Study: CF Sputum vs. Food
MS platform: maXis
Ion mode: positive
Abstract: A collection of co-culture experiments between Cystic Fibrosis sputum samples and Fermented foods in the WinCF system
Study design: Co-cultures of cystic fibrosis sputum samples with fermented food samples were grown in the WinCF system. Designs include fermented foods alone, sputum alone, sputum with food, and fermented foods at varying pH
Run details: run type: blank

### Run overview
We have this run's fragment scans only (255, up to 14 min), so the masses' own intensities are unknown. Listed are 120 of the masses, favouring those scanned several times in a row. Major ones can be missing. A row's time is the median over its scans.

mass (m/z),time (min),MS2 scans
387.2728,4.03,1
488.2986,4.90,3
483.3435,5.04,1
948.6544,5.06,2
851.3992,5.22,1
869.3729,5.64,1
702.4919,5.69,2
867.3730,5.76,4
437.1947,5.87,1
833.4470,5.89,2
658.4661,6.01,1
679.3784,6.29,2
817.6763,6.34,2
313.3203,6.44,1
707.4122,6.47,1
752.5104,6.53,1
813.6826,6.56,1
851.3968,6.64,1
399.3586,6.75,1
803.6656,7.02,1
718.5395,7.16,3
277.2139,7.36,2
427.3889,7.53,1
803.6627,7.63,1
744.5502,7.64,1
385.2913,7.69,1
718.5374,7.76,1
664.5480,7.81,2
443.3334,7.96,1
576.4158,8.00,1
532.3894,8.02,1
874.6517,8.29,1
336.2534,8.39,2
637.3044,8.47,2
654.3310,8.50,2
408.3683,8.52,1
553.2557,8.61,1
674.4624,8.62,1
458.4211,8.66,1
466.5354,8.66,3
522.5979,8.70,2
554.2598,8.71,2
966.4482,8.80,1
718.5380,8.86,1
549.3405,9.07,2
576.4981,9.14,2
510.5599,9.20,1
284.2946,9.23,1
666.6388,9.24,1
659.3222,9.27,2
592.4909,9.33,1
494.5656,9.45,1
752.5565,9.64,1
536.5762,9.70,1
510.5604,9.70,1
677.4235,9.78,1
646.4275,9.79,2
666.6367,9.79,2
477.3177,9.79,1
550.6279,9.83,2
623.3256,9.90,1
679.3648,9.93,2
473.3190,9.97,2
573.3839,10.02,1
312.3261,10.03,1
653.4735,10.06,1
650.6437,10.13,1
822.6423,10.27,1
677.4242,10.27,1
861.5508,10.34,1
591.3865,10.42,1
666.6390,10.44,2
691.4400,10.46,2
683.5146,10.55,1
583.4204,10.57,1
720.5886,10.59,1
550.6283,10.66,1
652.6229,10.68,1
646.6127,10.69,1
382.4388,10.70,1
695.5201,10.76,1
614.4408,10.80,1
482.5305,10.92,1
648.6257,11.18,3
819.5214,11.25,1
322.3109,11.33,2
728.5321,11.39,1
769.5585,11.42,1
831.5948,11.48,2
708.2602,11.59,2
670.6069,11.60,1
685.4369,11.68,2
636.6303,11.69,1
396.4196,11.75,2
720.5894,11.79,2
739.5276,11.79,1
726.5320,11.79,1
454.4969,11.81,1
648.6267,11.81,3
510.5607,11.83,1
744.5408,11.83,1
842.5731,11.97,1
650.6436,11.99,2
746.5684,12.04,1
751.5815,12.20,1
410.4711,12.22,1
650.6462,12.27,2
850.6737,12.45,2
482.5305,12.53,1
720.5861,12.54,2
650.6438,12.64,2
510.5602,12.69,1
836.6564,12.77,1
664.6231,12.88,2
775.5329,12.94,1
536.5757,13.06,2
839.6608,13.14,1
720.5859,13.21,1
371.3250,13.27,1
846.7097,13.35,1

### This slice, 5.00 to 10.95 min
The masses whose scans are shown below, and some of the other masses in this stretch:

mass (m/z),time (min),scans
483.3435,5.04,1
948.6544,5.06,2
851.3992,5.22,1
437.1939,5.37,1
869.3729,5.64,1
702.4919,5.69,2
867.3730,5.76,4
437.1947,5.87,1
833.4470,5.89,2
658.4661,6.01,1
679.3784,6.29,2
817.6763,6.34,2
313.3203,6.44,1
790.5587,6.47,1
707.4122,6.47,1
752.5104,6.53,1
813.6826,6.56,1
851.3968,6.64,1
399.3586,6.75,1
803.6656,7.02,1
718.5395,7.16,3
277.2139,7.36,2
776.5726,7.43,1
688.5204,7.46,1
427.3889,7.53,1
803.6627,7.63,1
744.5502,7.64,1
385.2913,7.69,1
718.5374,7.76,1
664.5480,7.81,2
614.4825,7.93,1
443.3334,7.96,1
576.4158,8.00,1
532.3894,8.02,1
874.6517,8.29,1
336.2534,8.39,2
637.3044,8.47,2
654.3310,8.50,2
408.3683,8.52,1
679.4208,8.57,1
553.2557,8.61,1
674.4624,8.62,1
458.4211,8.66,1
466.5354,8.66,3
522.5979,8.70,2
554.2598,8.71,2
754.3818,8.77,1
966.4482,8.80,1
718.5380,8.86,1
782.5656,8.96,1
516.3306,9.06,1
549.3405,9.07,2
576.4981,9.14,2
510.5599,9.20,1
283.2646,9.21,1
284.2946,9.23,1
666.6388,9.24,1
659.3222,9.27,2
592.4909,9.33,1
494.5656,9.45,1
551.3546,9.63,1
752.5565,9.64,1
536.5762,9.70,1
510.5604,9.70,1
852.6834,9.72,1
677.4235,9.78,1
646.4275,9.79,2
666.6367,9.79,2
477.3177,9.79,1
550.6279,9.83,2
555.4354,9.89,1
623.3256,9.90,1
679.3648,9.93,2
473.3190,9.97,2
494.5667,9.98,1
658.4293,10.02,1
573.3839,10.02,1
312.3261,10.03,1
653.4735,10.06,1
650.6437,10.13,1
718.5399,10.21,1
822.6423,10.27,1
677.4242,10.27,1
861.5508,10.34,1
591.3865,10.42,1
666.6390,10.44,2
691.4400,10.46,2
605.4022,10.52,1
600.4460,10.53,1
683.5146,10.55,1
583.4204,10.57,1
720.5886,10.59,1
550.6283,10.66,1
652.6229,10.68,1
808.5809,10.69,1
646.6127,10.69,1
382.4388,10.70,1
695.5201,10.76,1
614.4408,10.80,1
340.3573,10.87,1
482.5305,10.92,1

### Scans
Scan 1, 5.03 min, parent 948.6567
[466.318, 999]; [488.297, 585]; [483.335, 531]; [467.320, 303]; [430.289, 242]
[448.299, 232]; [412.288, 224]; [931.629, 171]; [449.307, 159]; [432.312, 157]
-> Composition C52H90N3O12+; not identified further. Another ion of the same compound would help confirm this. (p = 0.94).
Peak formulas, by exact mass: m/z 931.629 C52H87N2O12+ loss of NH3; m/z 466.318 C26H44NO6+; m/z 449.307 C30H41O3+; m/z 432.312 C26H42NO4+; m/z 430.289 C30H38O2+•; m/z 412.288 C29H36N2+•

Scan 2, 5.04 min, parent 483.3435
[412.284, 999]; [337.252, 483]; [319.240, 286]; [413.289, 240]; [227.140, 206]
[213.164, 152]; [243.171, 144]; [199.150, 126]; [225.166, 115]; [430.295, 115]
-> Tentative: glycocholic acid (C26H43NO6, [M+NH4]+), CC(CCC(O)=NCC(=O)O)C1CCC2C3C(O)CC4CC(O)CCC4(C)C3CC(O)C12C, or a close isomer.
Peak formulas, by exact mass: m/z 430.295 C26H40NO4+ loss of 2 H2O + NH3; m/z 412.284 C26H38NO3+; m/z 337.252 C24H33O+; m/z 319.240 C19H31N2O2+; m/z 243.171 C12H23N2O3+; m/z 227.140 C11H19N2O3+; m/z 213.164 C16H21+

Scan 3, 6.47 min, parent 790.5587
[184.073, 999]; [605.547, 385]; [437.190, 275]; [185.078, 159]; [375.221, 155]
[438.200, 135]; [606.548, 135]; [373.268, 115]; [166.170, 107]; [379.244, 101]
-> Fragments are those of a phosphatidylserine. Mass fits PS 36:1, C42H80NO10P, as [M+H]+.
Peak formulas, by exact mass: m/z 379.244 C29H31+; m/z 375.221 C25H29NO2+•

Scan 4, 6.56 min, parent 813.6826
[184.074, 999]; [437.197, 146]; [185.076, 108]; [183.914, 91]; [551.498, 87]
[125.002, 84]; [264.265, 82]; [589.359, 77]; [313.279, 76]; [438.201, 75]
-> Probably SM 42:2;O2, C47H93N2O6P, as [M+H]+. (p = 0.76)

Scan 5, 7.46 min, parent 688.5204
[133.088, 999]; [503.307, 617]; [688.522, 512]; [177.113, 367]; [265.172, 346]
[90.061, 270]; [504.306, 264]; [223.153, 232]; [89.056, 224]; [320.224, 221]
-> No annotation.

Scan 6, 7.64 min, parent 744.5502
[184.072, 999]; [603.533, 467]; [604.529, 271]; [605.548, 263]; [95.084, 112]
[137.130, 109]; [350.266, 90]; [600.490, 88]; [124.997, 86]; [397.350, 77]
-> Best ion formula, uncertain: C41H79NO8P+.

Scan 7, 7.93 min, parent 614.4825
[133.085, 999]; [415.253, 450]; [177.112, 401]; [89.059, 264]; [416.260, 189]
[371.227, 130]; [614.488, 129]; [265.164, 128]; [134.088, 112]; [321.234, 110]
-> Ion C31H68NO10+, likely [M+NH4]+ of C31H64O10; structure open. (p = 0.75).
Peak formulas, by exact mass: m/z 614.488 precursor; m/z 415.253 C18H39O10+; m/z 371.227 C16H35O9+; m/z 265.164 C12H25O6+; m/z 177.112 C8H17O4+; m/z 133.085 C6H13O3+
Chance of each structure for C31H64O10 [M+NH4]+: CCCCCCCCCCCCCOCCOCCOCCOCCOCCOCCOCCOCCOCCO: 0.19; CC(C)CCCCCCCCCCOCCOCCOCCOCCOCCOCCOCCOCCOCCO: 0.04; not listed: 0.77

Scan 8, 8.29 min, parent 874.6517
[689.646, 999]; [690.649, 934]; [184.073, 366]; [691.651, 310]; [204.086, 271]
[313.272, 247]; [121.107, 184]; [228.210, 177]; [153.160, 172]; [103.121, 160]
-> phosphatidylserine; PS 42:1; C48H92NO10P; [M+H]+.
Peak formulas, by exact mass: m/z 689.646 C45H85O4+

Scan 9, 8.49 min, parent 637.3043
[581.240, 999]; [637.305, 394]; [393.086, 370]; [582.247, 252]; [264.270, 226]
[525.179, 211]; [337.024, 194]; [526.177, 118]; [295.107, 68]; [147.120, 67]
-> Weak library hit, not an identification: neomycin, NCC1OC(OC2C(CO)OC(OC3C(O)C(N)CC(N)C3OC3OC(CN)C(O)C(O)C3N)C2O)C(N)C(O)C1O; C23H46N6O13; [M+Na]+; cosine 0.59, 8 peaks.

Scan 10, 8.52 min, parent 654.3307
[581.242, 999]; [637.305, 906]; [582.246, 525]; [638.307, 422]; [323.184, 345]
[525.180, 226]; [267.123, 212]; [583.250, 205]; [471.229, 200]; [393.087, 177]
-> Neutral losses: NH3 to 637.305.

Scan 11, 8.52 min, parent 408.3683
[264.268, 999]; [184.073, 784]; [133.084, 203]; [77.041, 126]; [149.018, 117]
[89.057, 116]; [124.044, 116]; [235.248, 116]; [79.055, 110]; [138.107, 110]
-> Unknown.

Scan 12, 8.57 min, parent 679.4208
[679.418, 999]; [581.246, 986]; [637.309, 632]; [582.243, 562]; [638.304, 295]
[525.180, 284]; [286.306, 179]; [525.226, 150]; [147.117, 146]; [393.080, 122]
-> Best ion formula, uncertain: C39H60NaO8+. Another ion of the same compound would help confirm this. Much of the strong signal is not assigned to this ion.

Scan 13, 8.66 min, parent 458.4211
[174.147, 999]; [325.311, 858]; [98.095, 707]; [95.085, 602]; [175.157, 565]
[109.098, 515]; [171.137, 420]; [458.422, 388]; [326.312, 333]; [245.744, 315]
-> Best ion formula, uncertain: C27H56NO4+.

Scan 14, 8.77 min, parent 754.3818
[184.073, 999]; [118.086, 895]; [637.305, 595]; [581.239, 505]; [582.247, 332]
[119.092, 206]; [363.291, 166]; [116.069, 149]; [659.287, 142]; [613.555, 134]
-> Small ions: 118.086 C5H12NO2+.

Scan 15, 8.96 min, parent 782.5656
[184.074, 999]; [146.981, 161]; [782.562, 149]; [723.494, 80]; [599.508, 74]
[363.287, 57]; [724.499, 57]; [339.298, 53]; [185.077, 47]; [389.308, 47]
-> Composition C42H82NNaO8P+; not identified further. (p = 0.94).
Peak formulas, by exact mass: m/z 782.562 precursor; m/z 723.494 C39H73NaO8P+ loss of C3H9N; m/z 363.287 C21H40NaO3+

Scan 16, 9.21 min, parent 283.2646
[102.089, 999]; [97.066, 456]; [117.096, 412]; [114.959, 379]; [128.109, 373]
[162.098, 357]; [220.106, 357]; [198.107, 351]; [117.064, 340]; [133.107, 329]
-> No annotation.

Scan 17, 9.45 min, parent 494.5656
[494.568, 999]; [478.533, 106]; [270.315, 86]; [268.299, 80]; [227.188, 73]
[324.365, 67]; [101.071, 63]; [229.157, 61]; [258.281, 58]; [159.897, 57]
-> Composition C34H72N+; not identified further.

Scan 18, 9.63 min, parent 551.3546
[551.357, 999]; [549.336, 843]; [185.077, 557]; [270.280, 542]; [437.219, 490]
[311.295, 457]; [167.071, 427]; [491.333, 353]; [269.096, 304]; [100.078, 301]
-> Neutral losses: C2H4O2 to 491.333.

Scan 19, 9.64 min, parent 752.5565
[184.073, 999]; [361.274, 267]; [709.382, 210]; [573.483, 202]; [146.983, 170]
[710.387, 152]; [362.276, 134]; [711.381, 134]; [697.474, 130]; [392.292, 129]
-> Best ion formula, uncertain: C43H79NO7P+. (p = 0.58). Class: Glycerophospholipids.
Peak formulas, by exact mass: m/z 392.292 C20H43NO4P+; m/z 361.274 C23H37O3+

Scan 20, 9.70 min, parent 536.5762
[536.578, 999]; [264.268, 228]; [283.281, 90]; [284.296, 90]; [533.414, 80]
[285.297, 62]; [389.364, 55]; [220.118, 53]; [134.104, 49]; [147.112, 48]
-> Best ion formula, uncertain: C36H74NO+.

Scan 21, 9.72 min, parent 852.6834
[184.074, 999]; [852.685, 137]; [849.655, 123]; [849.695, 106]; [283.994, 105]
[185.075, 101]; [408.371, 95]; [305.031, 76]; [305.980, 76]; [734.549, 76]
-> Level 3: PC O-42:4 | C50H94NO7P | [M+H]+.

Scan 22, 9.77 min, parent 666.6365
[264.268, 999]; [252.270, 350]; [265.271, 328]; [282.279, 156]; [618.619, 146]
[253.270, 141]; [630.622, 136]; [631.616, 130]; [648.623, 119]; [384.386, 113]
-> A weak lead: Cer 42:1;O3, C42H83NO4, [M+H]+. (p = 0.65).
Peak formulas, by exact mass: m/z 630.622 C42H80NO2+ loss of 2 H2O; m/z 618.619 C41H80NO2+ loss of CH4O2; m/z 282.279 C18H36NO+; m/z 264.268 C18H34N+; m/z 252.270 C17H34N+

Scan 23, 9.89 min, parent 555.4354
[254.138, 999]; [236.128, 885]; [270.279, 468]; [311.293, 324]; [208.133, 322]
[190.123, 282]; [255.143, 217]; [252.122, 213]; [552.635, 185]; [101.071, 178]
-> Best ion formula, uncertain: C31H59N2O6+. Another ion of the same compound would help confirm this. (p = 0.54).
Peak formulas, by exact mass: m/z 270.279 C17H36NO+; m/z 254.138 C13H20NO4+; m/z 252.122 C13H18NO4+; m/z 236.128 C13H18NO3+; m/z 208.133 C12H18NO2+; m/z 190.123 C12H16NO+; m/z 101.071 C4H9N2O+

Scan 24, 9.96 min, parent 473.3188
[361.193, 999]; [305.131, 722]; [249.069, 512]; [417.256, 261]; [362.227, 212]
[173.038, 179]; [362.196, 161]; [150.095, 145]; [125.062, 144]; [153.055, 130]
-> Ion C29H46O3P+, likely [M+H]+ of C29H45O3P; structure open. This scan alone may not settle the call. (p = 0.88).
Peak formulas, by exact mass: m/z 417.256 C25H38O3P+ loss of C4H8; m/z 361.193 C21H30O3P+; m/z 305.131 C17H22O3P+
Chance of each structure for C29H45O3P [M+H]+: CC(C)(C)c1ccc(OP(C)(=O)Oc2ccc(C(C)(C)C)cc2C(C)(C)C)c(C(C)(C)C)c1: 0.22; bis(2,4-ditert-butylphenyl) methyl phosphite, COP(Oc1ccc(C(C)(C)C)cc1C(C)(C)C)Oc1ccc(C(C)(C)C)cc1C(C)(C)C: 0.12; Cc1cc(C(C)(C)C)c(OP(O)Oc2ccc(C(C)(C)C)cc2C(C)(C)C)c(C(C)(C)C)c1: 0.10; not listed: 0.56

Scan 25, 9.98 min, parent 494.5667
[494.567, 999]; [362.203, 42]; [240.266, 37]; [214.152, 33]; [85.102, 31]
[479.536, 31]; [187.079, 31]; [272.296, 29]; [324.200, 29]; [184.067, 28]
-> Best ion formula, uncertain: C34H72N+. This scan alone may not settle the call.

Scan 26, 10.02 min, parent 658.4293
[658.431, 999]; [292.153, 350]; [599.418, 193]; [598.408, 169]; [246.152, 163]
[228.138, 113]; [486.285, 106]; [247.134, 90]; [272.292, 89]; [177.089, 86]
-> Neutral losses: C2H4O2 to 598.408.

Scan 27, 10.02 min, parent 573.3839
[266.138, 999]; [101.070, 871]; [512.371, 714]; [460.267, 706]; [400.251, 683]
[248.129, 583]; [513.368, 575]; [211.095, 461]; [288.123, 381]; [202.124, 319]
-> Unknown.

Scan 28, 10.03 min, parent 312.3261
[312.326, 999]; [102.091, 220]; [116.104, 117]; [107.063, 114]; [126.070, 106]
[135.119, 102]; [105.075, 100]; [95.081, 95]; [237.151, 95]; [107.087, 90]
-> Best ion formula, uncertain: C20H42NO+. This scan alone may not settle the call.

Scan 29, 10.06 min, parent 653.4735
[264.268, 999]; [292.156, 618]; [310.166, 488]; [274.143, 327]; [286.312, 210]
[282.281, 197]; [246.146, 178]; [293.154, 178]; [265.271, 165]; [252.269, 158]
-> Formula candidates: C36H65N2O8+ 0.30.

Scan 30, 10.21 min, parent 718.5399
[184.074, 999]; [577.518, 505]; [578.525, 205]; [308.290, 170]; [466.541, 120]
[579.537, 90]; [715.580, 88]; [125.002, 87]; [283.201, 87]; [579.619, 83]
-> Composition C39H77NO8P+; not identified further. (p = 1.00).
Peak formulas, by exact mass: m/z 579.537 C37H71O4+; m/z 578.525 C33H73NO4P+; m/z 577.518 C37H69O4+

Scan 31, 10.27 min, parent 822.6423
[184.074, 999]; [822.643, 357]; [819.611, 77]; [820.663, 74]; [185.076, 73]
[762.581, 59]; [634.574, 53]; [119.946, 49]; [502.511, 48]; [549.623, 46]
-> Probably PC O-40:5, C48H88NO7P, as [M+H]+. This scan alone may not settle the call. (p = 0.83).
Peak formulas, by exact mass: m/z 822.643 precursor; m/z 762.581 C45H81NO6P+ loss of C3H8O

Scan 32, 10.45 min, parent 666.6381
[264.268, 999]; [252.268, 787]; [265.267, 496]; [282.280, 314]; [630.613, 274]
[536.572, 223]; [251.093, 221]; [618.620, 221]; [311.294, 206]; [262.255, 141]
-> Probably Cer 42:1;O3, C42H83NO4, as [M+H]+. (p = 0.75).
Peak formulas, by exact mass: m/z 618.620 C41H80NO2+ loss of CH4O2; m/z 311.294 C20H39O2+; m/z 282.280 C18H36NO+; m/z 264.268 C18H34N+; m/z 252.268 C17H34N+

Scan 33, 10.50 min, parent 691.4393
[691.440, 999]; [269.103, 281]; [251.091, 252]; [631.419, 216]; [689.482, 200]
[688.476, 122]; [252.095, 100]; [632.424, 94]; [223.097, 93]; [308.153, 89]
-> Best ion formula, uncertain: C37H64NaO10+. (p = 0.58).
Peak formulas, by exact mass: m/z 691.440 precursor; m/z 631.419 C35H60NaO8+ loss of C2H4O2; m/z 269.103 C13H17O6+; m/z 251.091 C13H15O5+; m/z 223.097 C12H15O4+

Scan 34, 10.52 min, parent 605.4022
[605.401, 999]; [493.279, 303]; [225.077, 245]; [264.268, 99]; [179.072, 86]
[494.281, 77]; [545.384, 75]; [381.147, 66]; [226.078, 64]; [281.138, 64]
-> Best ion formula, uncertain: C33H58NaO8+. Another ion of the same compound would help confirm this.

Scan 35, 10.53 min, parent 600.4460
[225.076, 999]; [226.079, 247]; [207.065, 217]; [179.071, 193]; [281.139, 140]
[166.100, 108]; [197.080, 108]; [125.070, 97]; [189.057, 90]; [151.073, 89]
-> Ion C33H62NO8+, likely [M+NH4]+ of C33H58O8; structure open. This scan alone may not settle the call. (p = 0.75).
Peak formulas, by exact mass: m/z 281.139 C15H21O5+; m/z 225.076 C11H13O5+; m/z 207.065 C11H11O4+; m/z 179.071 C10H11O3+

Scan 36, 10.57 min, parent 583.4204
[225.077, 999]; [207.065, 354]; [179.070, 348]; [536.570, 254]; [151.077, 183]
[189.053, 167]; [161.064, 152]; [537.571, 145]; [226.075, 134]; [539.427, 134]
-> Elutes with scan 35, and together they fit one molecule, C33H58O8, as [M+NH4]+ there and [M+H]+ here. That would make the ion C33H59O8+.
Peak formulas, by exact mass: m/z 225.077 C11H13O5+; m/z 207.065 C11H11O4+; m/z 179.070 C10H11O3+

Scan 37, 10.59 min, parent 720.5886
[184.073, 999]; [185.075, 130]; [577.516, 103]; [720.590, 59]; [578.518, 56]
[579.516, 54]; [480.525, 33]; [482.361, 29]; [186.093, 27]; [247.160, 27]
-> [M+H]+ of PC O-32:0, C40H82NO7P (rule-based lipid annotation).

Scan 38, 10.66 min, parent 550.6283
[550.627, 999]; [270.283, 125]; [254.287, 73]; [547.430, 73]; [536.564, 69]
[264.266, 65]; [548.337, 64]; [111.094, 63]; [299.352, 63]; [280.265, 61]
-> Best ion formula, uncertain: C38H80N+.

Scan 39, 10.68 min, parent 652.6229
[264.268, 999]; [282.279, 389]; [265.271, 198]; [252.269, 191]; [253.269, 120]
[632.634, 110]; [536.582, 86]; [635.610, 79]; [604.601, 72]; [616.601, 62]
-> Ion C41H82NO4+, likely [M+H]+ of C41H81NO4; structure open. (p = 0.96).
Peak formulas, by exact mass: m/z 616.601 C41H78NO2+ loss of 2 H2O; m/z 604.601 C40H78NO2+ loss of CH4O2; m/z 282.279 C18H36NO+; m/z 264.268 C18H34N+; m/z 252.269 C17H34N+

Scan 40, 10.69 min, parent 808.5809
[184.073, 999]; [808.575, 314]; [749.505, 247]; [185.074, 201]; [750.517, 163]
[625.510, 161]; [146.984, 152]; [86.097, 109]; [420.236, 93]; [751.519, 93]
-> Best ion formula, uncertain: C44H84NNaO8P+. (p = 0.58).
Peak formulas, by exact mass: m/z 808.575 precursor; m/z 750.517 C41H76NaO8P+•; m/z 146.984 C4H4O4P+; m/z 86.097 C5H12N+

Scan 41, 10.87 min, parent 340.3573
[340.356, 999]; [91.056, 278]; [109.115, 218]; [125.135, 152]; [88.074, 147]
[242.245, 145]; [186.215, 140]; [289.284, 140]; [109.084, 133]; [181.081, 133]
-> Best ion formula, uncertain: C22H46NO+. This scan alone may not settle the call. Much of the strong signal is not assigned to this ion.

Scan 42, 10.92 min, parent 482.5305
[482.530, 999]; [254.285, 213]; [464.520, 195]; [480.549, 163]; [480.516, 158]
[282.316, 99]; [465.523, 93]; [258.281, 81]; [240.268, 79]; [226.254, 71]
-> Composition C32H68NO+; not identified further. This scan alone may not settle the call.

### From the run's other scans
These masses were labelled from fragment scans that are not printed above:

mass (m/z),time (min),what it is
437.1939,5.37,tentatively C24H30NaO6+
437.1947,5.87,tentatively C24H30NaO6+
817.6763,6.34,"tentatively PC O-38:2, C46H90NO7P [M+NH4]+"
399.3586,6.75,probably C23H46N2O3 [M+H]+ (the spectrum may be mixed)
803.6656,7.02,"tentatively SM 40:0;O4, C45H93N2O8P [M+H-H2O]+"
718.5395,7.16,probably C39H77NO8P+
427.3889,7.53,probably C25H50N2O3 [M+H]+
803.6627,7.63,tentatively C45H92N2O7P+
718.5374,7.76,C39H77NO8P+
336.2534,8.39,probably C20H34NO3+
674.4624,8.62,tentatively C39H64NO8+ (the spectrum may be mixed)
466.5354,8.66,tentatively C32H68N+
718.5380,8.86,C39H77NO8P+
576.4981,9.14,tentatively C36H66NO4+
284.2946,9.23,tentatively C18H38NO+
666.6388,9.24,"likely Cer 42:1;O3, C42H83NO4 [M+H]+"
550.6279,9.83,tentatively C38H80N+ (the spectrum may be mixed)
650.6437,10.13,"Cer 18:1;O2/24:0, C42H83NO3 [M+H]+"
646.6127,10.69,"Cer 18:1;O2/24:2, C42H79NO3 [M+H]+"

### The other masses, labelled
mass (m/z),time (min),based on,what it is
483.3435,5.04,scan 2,"tentatively glycocholic acid or an isomer, C26H43NO6 [M+NH4]+"
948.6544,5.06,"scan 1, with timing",probably [2M+NH4]+ of the molecule that gives 483.3435 (tentatively glycocholic acid or an isomer)
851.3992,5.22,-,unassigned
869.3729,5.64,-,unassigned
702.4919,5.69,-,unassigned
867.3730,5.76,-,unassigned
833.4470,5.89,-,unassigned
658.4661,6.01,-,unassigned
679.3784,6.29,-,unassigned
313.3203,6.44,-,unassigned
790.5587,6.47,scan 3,"PS 36:1, C42H80NO10P [M+H]+"
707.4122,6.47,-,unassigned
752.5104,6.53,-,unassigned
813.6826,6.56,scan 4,"likely SM 42:2;O2, C47H93N2O6P [M+H]+"
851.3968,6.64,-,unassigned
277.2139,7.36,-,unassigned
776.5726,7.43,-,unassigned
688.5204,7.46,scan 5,unassigned
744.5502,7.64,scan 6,tentatively C41H79NO8P+
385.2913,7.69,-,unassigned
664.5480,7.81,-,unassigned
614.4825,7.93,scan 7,probably C31H64O10 [M+NH4]+
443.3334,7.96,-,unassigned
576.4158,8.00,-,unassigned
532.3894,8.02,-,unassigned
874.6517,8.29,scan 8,"PS 42:1, C48H92NO10P [M+H]+"
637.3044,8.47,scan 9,unassigned
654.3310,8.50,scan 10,unassigned
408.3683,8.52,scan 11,unassigned
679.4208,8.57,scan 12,tentatively C39H60NaO8+ (the spectrum may be mixed)
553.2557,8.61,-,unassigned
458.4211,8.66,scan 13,tentatively C27H56NO4+
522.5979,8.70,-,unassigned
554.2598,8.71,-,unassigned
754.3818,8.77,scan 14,unassigned
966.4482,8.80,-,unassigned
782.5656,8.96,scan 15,C42H82NNaO8P+
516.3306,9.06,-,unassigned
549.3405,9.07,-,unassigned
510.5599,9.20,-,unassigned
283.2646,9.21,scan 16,unassigned
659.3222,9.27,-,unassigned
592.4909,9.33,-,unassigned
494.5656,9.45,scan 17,probably C34H72N+
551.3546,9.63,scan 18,unassigned
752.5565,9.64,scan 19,tentatively C43H79NO7P+
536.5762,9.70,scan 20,tentatively C36H74NO+
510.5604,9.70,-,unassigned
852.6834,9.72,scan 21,"PC O-42:4, C50H94NO7P [M+H]+"
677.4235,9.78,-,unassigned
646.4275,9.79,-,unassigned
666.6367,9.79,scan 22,"tentatively Cer 42:1;O3, C42H83NO4 [M+H]+"
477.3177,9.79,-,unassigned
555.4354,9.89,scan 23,tentatively C31H59N2O6+
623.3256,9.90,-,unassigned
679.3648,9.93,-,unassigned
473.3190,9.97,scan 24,probably C29H45O3P [M+H]+
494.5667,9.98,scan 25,tentatively C34H72N+
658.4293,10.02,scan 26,unassigned
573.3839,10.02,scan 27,unassigned
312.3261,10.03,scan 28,tentatively C20H42NO+
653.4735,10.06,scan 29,unassigned
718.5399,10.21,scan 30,C39H77NO8P+
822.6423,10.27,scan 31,"likely PC O-40:5, C48H88NO7P [M+H]+"
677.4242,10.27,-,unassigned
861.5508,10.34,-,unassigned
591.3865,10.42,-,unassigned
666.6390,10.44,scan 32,"likely Cer 42:1;O3, C42H83NO4 [M+H]+"
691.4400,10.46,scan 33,tentatively C37H64NaO10+
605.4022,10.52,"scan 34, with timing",probably [M+Na]+ of the molecule that gives 600.4460 (C33H58O8)
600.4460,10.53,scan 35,probably C33H58O8 [M+NH4]+
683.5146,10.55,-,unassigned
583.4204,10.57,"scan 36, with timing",probably [M+H]+ of the molecule that gives 600.4460 (C33H58O8)
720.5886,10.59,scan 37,"PC O-32:0, C40H82NO7P [M+H]+"
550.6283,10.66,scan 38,tentatively C38H80N+
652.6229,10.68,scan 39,probably C41H81NO4 [M+H]+
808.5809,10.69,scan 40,tentatively C44H84NNaO8P+
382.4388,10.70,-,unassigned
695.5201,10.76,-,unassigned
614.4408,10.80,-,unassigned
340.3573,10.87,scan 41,tentatively C22H46NO+ (the spectrum may be mixed)
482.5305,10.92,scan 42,probably C32H68NO+

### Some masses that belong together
- At 5.04 min, 2 masses probably come from one molecule, tentatively glycocholic acid or an isomer (C26H43NO6): 483.3435 [M+NH4]+ and 948.6544 [2M+NH4]+.
- At 10.53 min, 3 masses probably come from one molecule, C33H58O8: 600.4460 [M+NH4]+, 583.4204 [M+H]+ and 605.4022 [M+Na]+.